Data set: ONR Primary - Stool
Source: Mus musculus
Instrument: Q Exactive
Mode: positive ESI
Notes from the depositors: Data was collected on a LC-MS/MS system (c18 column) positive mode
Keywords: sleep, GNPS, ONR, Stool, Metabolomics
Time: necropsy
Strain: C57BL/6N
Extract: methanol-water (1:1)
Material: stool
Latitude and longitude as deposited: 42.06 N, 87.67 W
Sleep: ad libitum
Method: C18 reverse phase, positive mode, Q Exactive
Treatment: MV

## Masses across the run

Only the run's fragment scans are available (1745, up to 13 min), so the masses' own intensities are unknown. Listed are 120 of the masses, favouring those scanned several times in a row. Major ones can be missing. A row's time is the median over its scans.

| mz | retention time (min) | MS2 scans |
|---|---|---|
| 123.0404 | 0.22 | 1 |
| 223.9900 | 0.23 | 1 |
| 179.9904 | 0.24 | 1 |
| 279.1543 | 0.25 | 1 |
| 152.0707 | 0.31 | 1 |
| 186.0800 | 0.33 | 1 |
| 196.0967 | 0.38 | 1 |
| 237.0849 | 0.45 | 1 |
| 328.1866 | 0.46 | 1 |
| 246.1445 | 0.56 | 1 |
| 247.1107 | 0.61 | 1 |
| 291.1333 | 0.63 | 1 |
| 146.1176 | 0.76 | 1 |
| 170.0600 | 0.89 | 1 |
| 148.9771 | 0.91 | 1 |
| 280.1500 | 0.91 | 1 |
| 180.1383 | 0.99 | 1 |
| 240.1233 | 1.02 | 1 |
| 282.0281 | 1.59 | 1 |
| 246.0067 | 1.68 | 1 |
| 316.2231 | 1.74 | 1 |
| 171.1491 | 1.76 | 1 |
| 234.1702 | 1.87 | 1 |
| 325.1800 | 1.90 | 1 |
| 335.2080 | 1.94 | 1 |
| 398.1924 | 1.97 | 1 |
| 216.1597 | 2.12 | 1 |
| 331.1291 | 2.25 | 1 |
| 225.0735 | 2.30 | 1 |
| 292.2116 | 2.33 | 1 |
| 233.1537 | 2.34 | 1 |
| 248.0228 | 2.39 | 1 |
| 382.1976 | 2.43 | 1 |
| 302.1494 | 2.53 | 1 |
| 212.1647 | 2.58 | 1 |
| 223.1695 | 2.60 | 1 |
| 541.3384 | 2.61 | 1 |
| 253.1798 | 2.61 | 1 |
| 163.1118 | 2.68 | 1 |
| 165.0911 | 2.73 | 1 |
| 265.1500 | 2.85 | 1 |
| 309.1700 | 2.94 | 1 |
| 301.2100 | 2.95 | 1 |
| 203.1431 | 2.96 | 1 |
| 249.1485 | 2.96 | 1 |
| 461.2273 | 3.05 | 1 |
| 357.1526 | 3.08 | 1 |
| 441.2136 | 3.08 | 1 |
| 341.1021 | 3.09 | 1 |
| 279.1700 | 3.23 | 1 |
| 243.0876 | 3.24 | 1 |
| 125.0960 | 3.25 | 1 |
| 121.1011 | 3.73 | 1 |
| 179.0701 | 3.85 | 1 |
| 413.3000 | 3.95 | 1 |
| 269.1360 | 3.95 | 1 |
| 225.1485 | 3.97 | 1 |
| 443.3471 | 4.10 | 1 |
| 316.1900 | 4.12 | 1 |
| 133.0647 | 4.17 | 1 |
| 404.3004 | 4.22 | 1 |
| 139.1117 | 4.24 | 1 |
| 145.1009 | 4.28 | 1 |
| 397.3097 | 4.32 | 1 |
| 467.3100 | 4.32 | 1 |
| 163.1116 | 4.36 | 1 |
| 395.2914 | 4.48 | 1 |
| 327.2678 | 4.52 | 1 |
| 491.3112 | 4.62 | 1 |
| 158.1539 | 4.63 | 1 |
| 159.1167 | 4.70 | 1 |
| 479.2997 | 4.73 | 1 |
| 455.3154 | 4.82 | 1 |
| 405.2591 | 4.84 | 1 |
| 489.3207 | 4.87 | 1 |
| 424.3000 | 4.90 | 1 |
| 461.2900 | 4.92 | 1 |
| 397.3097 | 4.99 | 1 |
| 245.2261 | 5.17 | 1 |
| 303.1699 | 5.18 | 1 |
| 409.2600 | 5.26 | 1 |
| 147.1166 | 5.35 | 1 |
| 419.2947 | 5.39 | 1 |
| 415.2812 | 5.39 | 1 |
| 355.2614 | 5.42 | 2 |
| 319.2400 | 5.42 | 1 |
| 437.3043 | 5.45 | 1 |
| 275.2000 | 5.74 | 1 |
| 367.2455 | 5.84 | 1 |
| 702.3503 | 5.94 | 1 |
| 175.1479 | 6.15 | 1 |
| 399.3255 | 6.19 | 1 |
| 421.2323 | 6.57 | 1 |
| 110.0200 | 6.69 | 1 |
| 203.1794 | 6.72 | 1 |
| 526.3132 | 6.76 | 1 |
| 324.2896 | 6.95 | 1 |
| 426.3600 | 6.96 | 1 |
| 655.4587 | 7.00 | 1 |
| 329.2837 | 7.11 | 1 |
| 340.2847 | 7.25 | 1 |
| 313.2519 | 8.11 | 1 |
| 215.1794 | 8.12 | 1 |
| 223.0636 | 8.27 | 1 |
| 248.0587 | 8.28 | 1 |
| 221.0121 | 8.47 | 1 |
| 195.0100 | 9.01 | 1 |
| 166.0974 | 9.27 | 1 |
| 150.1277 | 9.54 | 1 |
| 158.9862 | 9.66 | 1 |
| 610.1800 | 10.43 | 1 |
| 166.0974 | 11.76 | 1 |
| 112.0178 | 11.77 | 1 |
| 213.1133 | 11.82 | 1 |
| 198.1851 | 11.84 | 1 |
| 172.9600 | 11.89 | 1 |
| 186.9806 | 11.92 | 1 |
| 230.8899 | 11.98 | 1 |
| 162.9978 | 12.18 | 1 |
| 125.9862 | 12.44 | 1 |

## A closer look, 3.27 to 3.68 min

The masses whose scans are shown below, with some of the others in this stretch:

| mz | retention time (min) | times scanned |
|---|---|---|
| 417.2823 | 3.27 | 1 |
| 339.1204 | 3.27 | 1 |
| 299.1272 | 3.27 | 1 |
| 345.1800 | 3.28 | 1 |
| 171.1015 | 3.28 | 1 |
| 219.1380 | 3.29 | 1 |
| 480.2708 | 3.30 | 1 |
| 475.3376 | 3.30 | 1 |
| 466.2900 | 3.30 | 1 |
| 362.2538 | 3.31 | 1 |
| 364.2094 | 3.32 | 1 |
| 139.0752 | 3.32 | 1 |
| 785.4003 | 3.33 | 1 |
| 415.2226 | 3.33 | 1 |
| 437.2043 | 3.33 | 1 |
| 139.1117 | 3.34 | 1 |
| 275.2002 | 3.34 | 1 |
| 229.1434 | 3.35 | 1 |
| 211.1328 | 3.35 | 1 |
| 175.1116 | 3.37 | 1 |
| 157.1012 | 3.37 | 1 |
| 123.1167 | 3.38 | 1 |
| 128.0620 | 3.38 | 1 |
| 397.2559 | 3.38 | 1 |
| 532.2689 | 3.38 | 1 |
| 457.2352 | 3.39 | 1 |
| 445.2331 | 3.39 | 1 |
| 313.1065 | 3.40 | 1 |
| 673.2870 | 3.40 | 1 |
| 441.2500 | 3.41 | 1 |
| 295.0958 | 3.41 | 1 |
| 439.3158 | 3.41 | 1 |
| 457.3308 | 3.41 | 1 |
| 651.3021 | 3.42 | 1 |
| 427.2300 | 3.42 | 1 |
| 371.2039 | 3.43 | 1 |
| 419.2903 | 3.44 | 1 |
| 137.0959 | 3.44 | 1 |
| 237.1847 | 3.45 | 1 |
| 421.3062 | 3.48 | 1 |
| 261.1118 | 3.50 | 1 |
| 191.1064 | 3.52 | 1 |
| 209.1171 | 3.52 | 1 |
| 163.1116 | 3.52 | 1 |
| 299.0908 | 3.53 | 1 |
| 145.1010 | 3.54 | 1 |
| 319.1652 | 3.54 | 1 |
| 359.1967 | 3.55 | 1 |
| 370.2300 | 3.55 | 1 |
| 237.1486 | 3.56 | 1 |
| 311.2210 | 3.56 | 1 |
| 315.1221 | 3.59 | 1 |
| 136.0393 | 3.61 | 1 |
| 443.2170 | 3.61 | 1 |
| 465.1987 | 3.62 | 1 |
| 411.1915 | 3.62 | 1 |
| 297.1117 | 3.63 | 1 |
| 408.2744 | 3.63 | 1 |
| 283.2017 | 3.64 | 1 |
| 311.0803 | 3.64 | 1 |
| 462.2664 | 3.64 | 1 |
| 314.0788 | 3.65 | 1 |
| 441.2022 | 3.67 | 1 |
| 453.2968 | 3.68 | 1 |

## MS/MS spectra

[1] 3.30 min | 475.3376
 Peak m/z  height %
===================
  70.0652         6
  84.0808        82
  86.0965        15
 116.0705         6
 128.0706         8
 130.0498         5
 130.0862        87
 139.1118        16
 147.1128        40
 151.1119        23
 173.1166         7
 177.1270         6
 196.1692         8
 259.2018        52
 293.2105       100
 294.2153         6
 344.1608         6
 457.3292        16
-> Ranked ion formulas (unconfirmed): C24H47N2O7+, score 0.60. If right, neutral C24H46N2O7, [M+H]+. If C24H47N2O7+: fragment formulas: 457.3292 C24H45N2O6+, 259.2018 C13H27N2O3+, 196.1692 C12H22NO+, 177.1270 C12H17O+, 173.1166 C9H17O3+, 151.1119 C10H15O+, 147.1128 C6H15N2O2+, 139.1118 C9H15O+, 130.0862 C6H12NO2+, 130.0498 C5H8NO3+, 128.0706 C6H10NO2+, 116.0705 C5H10NO2+, 86.0965 C5H12N+, 84.0808 C5H10N+, 70.0652 C4H8N+. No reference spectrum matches.

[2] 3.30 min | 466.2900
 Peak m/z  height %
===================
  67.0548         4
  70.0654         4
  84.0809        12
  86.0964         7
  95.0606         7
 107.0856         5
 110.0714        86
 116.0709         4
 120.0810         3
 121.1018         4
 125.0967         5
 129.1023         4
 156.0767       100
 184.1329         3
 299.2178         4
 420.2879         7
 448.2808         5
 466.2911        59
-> Best ion formula, uncertain: C24H40N3O6+. Confidence 0.64.
Peak assignments: 466.2911 C24H40N3O6+ (precursor); 448.2808 C24H38N3O5+ (H2O lost); 156.0767 C6H10N3O2+; 125.0967 C8H13O+; 110.0714 C5H8N3+; 107.0856 C8H11+; 95.0606 C5H7N2+; 86.0964 C5H12N+; 84.0809 C5H10N+; 70.0654 C4H8N+

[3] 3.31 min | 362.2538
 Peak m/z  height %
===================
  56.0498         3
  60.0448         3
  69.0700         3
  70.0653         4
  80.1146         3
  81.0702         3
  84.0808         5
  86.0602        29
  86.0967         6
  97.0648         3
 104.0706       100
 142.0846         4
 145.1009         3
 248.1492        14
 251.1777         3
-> Best ion formula, uncertain: C18H36NO6+. This spectrum alone may not be enough to confirm it. Confidence 0.59.
Peak assignments: 248.1492 C11H22NO5+ (C7H14O lost)

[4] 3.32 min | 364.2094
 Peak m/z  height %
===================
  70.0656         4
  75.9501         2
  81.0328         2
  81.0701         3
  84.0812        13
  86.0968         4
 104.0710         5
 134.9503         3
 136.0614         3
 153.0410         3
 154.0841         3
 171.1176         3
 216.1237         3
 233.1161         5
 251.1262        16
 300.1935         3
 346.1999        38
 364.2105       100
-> Likely formula C18H31NO5 ([M+Na]+, ion C18H31NNaO5+). Confidence 0.76.
Peak assignments: 364.2105 C18H31NNaO5+ (precursor); 346.1999 C18H29NNaO4+ (H2O lost); 300.1935 C17H27NNaO2+ (CH2O2 + H2O lost); 251.1262 C12H20NaO4+ (C6H11NO lost); 216.1237 C10H18NO4+ (C8H13NaO lost); 171.1176 C13H15+; 154.0841 C6H13NNaO2+; 104.0710 C4H10NO2+; 86.0968 C5H12N+; 84.0812 C5H10N+; 81.0701 C6H9+; 81.0328 C5H5O+; 70.0656 C4H8N+

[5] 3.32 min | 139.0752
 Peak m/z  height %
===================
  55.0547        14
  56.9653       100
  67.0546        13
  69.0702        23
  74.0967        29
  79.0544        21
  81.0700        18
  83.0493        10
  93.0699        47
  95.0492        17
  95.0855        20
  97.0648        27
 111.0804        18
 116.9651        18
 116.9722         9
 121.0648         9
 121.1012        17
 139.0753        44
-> The ion is C8H11O2+. Confidence 0.93.
Peak assignments: 139.0753 C8H11O2+ (precursor); 121.0648 C8H9O+ (H2O lost); 111.0804 C7H11O+ (CO lost); 97.0648 C6H9O+ (C2H2O lost); 95.0855 C7H11+ (CO2 lost); 95.0492 C6H7O+ (C2H4O lost); 93.0699 C7H9+ (CH2O2 lost); 83.0493 C5H7O+ (C3H4O lost); 81.0700 C6H9+ (C2H2O2 lost); 79.0544 C6H7+ (C2H4O2 lost); 69.0702 C5H9+ (C3H2O2 lost); 67.0546 C5H7+ (C3H4O2 lost); 55.0547 C4H7+ (C4H4O2 lost)

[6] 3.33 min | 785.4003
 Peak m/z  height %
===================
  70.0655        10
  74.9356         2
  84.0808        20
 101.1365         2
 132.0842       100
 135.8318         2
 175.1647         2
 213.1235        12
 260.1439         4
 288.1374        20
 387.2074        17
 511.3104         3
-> Best ion formula, uncertain: C38H57N8O8S+. Confidence 0.80.
Peak assignments: 132.0842 C6H14NS+; 84.0808 C5H10N+; 70.0655 C4H8N+

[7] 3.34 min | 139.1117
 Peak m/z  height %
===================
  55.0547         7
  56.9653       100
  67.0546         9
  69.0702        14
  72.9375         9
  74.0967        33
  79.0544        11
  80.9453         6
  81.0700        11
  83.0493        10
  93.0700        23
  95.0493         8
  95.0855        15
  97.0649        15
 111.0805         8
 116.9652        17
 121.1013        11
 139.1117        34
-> The ion is C9H15O+.

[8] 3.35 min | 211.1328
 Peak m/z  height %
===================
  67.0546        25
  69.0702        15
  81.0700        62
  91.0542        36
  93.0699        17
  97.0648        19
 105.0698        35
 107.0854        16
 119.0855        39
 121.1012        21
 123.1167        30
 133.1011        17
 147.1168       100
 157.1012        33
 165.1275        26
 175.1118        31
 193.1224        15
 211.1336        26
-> Tentatively the lipid FA 12:2;O2 (C12H20O4, [M+H-H2O]+). Confidence 0.51.
Peak assignments: 211.1336 C12H19O3+ (precursor); 193.1224 C12H17O2+ (H2O lost); 175.1118 C12H15O+ (2 H2O lost); 165.1275 C11H17O+ (CH2O2 lost); 157.1012 C12H13+ (3 H2O lost); 147.1168 C11H15+ (CH2O2 + H2O lost); 133.1011 C10H13+ (C2H6O3 lost); 123.1167 C9H15+ (C3H4O3 lost); 121.1012 C9H13+ (C3H6O3 lost); 119.0855 C9H11+ (C3H8O3 lost); 107.0854 C8H11+ (C4H8O3 lost); 105.0698 C8H9+ (C4H10O3 lost); 97.0648 C6H9O+ (C6H10O2 lost); 93.0699 C7H9+ (C5H10O3 lost); 91.0542 C7H7+ (C5H12O3 lost); 81.0700 C6H9+ (C6H10O3 lost); 69.0702 C5H9+ (C7H10O3 lost); 67.0546 C5H7+ (C7H12O3 lost)

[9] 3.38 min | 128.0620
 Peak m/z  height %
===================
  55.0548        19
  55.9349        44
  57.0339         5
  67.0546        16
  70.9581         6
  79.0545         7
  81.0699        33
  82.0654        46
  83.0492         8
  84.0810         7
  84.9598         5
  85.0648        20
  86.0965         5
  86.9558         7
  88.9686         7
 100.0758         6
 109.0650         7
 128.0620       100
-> Low-mass fragments fit 67.0546 C5H7+. Formula: undetermined. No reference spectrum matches.

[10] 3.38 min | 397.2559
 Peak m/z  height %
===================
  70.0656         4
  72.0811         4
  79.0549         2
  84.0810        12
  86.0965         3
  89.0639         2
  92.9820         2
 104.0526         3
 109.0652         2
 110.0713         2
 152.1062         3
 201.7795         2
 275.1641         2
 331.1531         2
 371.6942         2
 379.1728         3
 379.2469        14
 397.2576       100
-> Mass differences fit H2O to 379.2469. Low-mass fragments fit 110.0713 C5H8N3+, 109.0652 C7H9O+, 86.0965 C5H12N+, 84.0810 C5H10N+, 79.0549 C6H7+, 72.0811 C4H10N+, 70.0656 C4H8N+. Ranked ion formulas (unconfirmed): C18H33N6O4+, score 0.37. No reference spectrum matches.

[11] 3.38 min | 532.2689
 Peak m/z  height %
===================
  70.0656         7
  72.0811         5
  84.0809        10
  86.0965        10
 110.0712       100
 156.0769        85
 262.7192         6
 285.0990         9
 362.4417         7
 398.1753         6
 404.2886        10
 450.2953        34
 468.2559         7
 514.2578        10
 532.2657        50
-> Low-mass fragments fit 156.0769 C6H10N3O2+, 110.0712 C5H8N3+, 86.0965 C5H12N+, 84.0809 C5H10N+, 72.0811 C4H10N+, 70.0656 C4H8N+. Ranked ion formulas (unconfirmed): C24H42N3O8S+, score 0.09. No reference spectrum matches.

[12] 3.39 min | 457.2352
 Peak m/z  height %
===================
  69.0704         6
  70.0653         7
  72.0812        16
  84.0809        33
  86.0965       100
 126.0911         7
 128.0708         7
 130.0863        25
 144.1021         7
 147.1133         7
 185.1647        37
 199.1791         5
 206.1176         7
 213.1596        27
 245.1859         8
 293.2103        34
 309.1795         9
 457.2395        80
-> Low-mass fragments fit 144.1021 C7H14NO2+, 130.0863 C6H12NO2+, 128.0708 C6H10NO2+, 126.0911 C7H12NO+, 86.0965 C5H12N+, 84.0809 C5H10N+, 72.0812 C4H10N+, 70.0653 C4H8N+, 69.0704 C5H9+. Ranked ion formulas (unconfirmed): C22H37N2O6S+, score 0.15. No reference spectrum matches.

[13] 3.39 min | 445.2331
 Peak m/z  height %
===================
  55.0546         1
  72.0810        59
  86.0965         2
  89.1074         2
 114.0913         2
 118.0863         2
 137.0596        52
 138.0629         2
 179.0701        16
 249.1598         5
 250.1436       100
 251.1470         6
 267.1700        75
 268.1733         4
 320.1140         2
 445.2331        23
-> [M+H]+ of C24H32N2O6; best candidate, uncertain: JBIR-94, COc1cc(CCC(=O)NCCCCNC(=O)CCc2ccc(O)c(OC)c2)ccc1O. Confidence 0.70. Likely class: Phenols.
Peak assignments: 445.2331 C24H33N2O6+ (precursor); 267.1700 C14H23N2O3+ (C10H10O3 lost); 250.1436 C14H20NO3+ (C10H13NO3 lost); 249.1598 C14H21N2O2+ (C10H12O4 lost); 179.0701 C10H11O3+; 137.0596 C8H9O2+; 72.0810 C4H10N+
Candidates for C24H32N2O6 [M+H]+, with the chance of each: JBIR-94, COc1cc(CCC(=O)NCCCCNC(=O)CCc2ccc(O)c(OC)c2)ccc1O 0.70; other 0.30

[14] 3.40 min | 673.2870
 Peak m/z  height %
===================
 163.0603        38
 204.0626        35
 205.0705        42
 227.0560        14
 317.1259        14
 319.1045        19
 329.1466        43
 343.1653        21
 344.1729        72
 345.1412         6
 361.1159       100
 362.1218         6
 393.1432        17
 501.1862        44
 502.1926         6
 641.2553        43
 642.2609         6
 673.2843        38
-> Best ion formula, uncertain: C34H42N4NaO9+. This scan alone may not settle the call. Confidence 0.71.
Peak assignments: 673.2843 C34H42N4NaO9+ (precursor); 641.2553 C33H38N4NaO8+ (CH4O lost); 344.1729 C20H23N3NaO+; 204.0626 C9H11NNaO3+; 163.0603 C6H11O5+

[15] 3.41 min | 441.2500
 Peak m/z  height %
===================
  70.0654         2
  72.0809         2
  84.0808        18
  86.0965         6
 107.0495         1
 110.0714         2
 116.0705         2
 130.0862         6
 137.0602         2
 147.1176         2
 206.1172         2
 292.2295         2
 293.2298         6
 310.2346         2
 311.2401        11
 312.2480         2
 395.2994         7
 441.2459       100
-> Low-mass fragments fit 147.1176 C11H15+, 137.0602 C8H9O2+, 130.0862 C6H12NO2+, 116.0705 C5H10NO2+, 110.0714 C5H8N3+, 107.0495 C7H7O+, 86.0965 C5H12N+, 84.0808 C5H10N+, 72.0809 C4H10N+, 70.0654 C4H8N+. Formula: undetermined. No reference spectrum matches.

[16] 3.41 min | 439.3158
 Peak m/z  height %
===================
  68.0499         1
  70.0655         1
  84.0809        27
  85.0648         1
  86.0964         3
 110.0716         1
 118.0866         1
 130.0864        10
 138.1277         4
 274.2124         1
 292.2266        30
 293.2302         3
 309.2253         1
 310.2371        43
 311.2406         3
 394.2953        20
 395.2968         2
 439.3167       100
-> Best ion formula, uncertain: C24H43N2O5+. This scan alone may not settle the call. Confidence 0.73.
Peak assignments: 439.3167 C24H43N2O5+ (precursor); 394.2953 C23H40NO4+ (CH3NO lost); 310.2371 C18H32NO3+ (C6H11NO2 lost); 292.2266 C18H30NO2+ (C6H13NO3 lost); 138.1277 C9H16N+; 130.0864 C6H12NO2+; 86.0964 C5H12N+; 84.0809 C5H10N+

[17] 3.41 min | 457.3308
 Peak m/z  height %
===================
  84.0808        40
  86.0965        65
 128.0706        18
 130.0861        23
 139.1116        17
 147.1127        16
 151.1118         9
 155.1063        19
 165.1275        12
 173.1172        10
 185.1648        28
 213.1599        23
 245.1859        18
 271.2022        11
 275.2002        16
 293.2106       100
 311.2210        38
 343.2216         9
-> Low-mass fragments fit 173.1172 C9H17O3+, 165.1275 C11H17O+, 151.1118 C10H15O+, 147.1127 C6H15N2O2+, 139.1116 C9H15O+, 130.0861 C6H12NO2+, 128.0706 C6H10NO2+, 86.0965 C5H12N+, 84.0808 C5H10N+. Formula: undetermined. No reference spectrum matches.

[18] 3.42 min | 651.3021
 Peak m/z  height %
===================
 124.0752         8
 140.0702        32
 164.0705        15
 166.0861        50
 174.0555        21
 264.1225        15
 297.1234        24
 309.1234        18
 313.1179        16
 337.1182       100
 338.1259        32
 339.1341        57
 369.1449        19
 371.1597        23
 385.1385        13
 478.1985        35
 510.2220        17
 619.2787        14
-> Likely formula C34H42N4O9 ([M+H]+, ion C34H43N4O9+). Confidence 0.88.
Peak assignments: 619.2787 C33H39N4O8+ (CH4O lost); 510.2220 C27H32N3O7+ (C7H11NO2 lost); 385.1385 C20H21N2O6+; 371.1597 C20H23N2O5+; 369.1449 C20H21N2O5+; 339.1341 C19H19N2O4+; 338.1259 C19H18N2O4+•; 337.1182 C19H17N2O4+; 313.1179 C17H17N2O4+; 309.1234 C18H17N2O3+; 297.1234 C17H17N2O3+; 264.1225 C14H18NO4+; 174.0555 C10H8NO2+; 166.0861 C9H12NO2+; 164.0705 C9H10NO2+; 140.0702 C7H10NO2+; 124.0752 C7H10NO+

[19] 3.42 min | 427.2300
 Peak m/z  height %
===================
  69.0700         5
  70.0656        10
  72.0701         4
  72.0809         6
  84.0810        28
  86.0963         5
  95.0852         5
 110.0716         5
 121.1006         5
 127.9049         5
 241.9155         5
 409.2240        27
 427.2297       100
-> Low-mass fragments fit 121.1006 C9H13+, 95.0852 C7H11+, 86.0963 C5H12N+, 84.0810 C5H10N+, 72.0809 C4H10N+, 70.0656 C4H8N+, 69.0700 C5H9+. Formula: undetermined. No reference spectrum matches.

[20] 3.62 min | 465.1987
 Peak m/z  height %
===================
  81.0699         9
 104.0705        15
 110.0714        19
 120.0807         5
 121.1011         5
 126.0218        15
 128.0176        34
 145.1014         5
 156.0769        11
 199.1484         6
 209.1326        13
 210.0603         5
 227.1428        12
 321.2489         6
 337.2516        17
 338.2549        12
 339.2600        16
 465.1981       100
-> Likely formula C24H30N2O6 ([M+Na]+, ion C24H30N2NaO6+). Another ion of the same compound would help confirm this. Confidence 0.89.
Peak assignments: 465.1981 C24H30N2NaO6+ (precursor); 227.1428 C16H19O+; 209.1326 C16H17+; 199.1484 C15H19+; 145.1014 C11H13+; 121.1011 C9H13+; 120.0807 C8H10N+; 104.0705 C4H10NO2+; 81.0699 C6H9+

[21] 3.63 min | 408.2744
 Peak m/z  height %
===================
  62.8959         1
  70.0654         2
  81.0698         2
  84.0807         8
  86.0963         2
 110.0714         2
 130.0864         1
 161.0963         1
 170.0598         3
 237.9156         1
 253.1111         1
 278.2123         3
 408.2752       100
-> Best ion formula, uncertain: C23H38NO5+. Confidence 0.73.
Peak assignments: 408.2752 C23H38NO5+ (precursor); 278.2123 C17H28NO2+ (C6H10O3 lost); 170.0598 C11H8NO+; 161.0963 C11H13O+; 130.0864 C6H12NO2+; 86.0963 C5H12N+; 84.0807 C5H10N+; 81.0698 C6H9+; 70.0654 C4H8N+
Candidates for C23H37NO5 [M+H]+, with the chance of each: CCCCCC(O)CC(CCc1ccc(O)c(OC2CCNCC2)c1)OC(C)=O 0.10; CCC1(OC(=O)C2CCCCN2C(=O)OC2(C3CCCC3)CCCC2)CCCO1 0.03; other 0.87

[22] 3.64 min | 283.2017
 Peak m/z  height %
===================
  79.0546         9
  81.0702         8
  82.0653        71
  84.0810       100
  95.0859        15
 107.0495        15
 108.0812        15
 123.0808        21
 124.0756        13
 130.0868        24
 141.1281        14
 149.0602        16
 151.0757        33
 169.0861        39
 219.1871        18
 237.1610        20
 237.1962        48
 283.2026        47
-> The ion is C15H27N2O3+. This scan alone may not settle the call. Confidence 0.94.
Peak assignments: 283.2026 C15H27N2O3+ (precursor); 237.1962 C14H25N2O+ (CH2O2 lost); 169.0861 C9H13O3+ (C6H14N2 lost); 151.0757 C9H11O2+ (C6H16N2O lost); 149.0602 C9H9O2+; 141.1281 C9H17O+ (C6H10N2O2 lost); 130.0868 C6H12NO2+ (C9H15NO lost); 124.0756 C7H10NO+ (C8H17NO2 lost); 123.0808 C8H11O+ (C7H16N2O2 lost); 108.0812 C7H10N+ (C8H17NO3 lost); 107.0495 C7H7O+ (C8H20N2O2 lost); 95.0859 C7H11+ (C8H16N2O3 lost); 84.0810 C5H10N+ (C10H17NO3 lost); 82.0653 C5H8N+; 81.0702 C6H9+; 79.0546 C6H7+

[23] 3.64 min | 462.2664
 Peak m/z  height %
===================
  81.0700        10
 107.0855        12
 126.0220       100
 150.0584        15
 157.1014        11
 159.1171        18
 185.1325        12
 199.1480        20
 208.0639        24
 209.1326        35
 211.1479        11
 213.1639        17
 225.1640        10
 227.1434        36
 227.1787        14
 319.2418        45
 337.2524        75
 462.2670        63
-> Best ion formula, uncertain: C26H40NO4S+. Confidence 0.64.
Peak assignments: 462.2670 C26H40NO4S+ (precursor); 337.2524 C24H33O+ (C2H7NO3S lost); 319.2418 C24H31+; 227.1787 C17H23+; 227.1434 C16H19O+; 225.1640 C17H21+; 213.1639 C16H21+; 211.1479 C16H19+; 209.1326 C16H17+; 208.0639 C7H14NO4S+; 199.1480 C15H19+; 185.1325 C14H17+; 159.1171 C12H15+; 157.1014 C12H13+; 150.0584 C5H12NO2S+; 126.0220 C2H8NO3S+; 107.0855 C8H11+; 81.0700 C6H9+

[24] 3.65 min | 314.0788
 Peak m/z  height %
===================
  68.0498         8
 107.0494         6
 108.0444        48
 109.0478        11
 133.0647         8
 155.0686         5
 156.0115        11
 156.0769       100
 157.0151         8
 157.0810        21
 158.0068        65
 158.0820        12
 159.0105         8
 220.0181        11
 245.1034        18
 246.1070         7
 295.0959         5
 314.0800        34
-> Low-mass fragments fit 156.0769 C6H10N3O2+, 108.0444 C6H6NO+, 107.0494 C7H7O+, 68.0498 C4H6N+. Formula: undetermined. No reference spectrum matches.

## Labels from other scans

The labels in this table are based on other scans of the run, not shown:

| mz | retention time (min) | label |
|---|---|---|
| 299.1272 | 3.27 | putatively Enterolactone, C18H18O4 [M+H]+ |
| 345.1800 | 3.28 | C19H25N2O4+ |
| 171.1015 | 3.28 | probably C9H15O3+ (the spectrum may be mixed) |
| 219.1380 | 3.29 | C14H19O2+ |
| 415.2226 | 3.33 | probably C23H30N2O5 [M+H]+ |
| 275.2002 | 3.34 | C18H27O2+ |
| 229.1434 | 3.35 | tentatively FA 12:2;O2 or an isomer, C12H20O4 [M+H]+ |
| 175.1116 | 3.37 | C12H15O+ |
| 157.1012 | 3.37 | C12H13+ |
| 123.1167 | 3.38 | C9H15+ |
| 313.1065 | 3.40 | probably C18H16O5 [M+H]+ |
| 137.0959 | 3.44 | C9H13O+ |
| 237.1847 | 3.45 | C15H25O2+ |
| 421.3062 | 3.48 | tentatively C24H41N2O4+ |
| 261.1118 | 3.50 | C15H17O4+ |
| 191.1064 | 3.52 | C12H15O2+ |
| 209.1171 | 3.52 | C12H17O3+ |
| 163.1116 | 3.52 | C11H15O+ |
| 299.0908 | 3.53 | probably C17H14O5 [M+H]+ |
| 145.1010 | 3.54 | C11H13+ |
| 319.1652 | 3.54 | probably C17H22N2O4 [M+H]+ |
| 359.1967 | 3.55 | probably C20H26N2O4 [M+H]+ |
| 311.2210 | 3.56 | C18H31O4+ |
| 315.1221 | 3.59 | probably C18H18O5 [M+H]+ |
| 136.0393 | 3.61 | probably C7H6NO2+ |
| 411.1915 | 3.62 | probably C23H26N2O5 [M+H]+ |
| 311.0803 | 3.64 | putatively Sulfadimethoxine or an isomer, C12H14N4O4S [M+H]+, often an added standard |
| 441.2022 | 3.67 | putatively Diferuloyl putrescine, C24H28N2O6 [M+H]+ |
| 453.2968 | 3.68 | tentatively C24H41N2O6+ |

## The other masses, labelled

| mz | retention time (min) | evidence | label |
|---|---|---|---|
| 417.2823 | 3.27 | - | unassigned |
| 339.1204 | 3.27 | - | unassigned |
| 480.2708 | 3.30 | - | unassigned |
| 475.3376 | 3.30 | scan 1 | unassigned |
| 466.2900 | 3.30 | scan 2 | tentatively C24H40N3O6+ |
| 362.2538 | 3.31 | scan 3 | tentatively C18H36NO6+ |
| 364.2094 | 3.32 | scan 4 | probably C18H31NO5 [M+Na]+ |
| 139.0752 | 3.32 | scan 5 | C8H11O2+ |
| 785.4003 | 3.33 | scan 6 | tentatively C38H57N8O8S+ |
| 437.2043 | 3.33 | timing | probably [M+Na]+ of the molecule that gives 415.2226 (C23H30N2O5) |
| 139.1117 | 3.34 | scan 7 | probably C9H15O+ |
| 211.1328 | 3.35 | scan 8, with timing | probably [M+H-H2O]+ of the molecule that gives 229.1434 (tentatively FA 12:2;O2 or an isomer) |
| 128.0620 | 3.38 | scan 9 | unassigned |
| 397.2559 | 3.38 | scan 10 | unassigned |
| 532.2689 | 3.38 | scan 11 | unassigned |
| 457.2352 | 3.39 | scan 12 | unassigned |
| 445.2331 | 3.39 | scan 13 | tentatively JBIR-94, C24H32N2O6 [M+H]+ |
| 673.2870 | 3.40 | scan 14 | tentatively C34H42N4NaO9+ |
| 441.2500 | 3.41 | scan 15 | unassigned |
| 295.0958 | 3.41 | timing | probably [M+H-H2O]+ of the molecule that gives 313.1065 (C18H16O5) |
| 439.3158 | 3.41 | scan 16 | tentatively C24H43N2O5+ |
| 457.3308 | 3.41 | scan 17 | unassigned |
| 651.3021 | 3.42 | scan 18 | probably C34H42N4O9 [M+H]+ |
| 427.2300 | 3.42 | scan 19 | unassigned |
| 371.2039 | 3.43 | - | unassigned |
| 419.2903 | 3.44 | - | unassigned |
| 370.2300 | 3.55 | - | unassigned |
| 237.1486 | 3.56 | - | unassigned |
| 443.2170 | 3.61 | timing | probably [M+H]+ of the molecule that gives 465.1987 (C24H30N2O6) |
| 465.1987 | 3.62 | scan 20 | probably C24H30N2O6 [M+Na]+ |
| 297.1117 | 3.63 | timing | probably [M+H-H2O]+ of the molecule that gives 315.1221 (C18H18O5) |
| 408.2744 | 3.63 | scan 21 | tentatively C23H38NO5+ |
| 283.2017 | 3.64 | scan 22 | probably C15H27N2O3+ |
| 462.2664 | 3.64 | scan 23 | tentatively C26H40NO4S+ |
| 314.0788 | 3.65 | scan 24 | unassigned |

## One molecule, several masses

- At 3.33 min, 2 masses probably come from one molecule, C23H30N2O5: 415.2226 [M+H]+ and 437.2043 [M+Na]+.
- At 3.35 min, 2 masses probably come from one molecule, tentatively FA 12:2;O2 or an isomer (C12H20O4): 229.1434 [M+H]+ and 211.1328 [M+H-H2O]+.
- At 3.40 min, 2 masses probably come from one molecule, C18H16O5: 313.1065 [M+H]+ and 295.0958 [M+H-H2O]+.
- At 3.59 min, 2 masses probably come from one molecule, C18H18O5: 315.1221 [M+H]+ and 297.1117 [M+H-H2O]+.
- At 3.62 min, 2 masses probably come from one molecule, C24H30N2O6: 465.1987 [M+Na]+ and 443.2170 [M+H]+.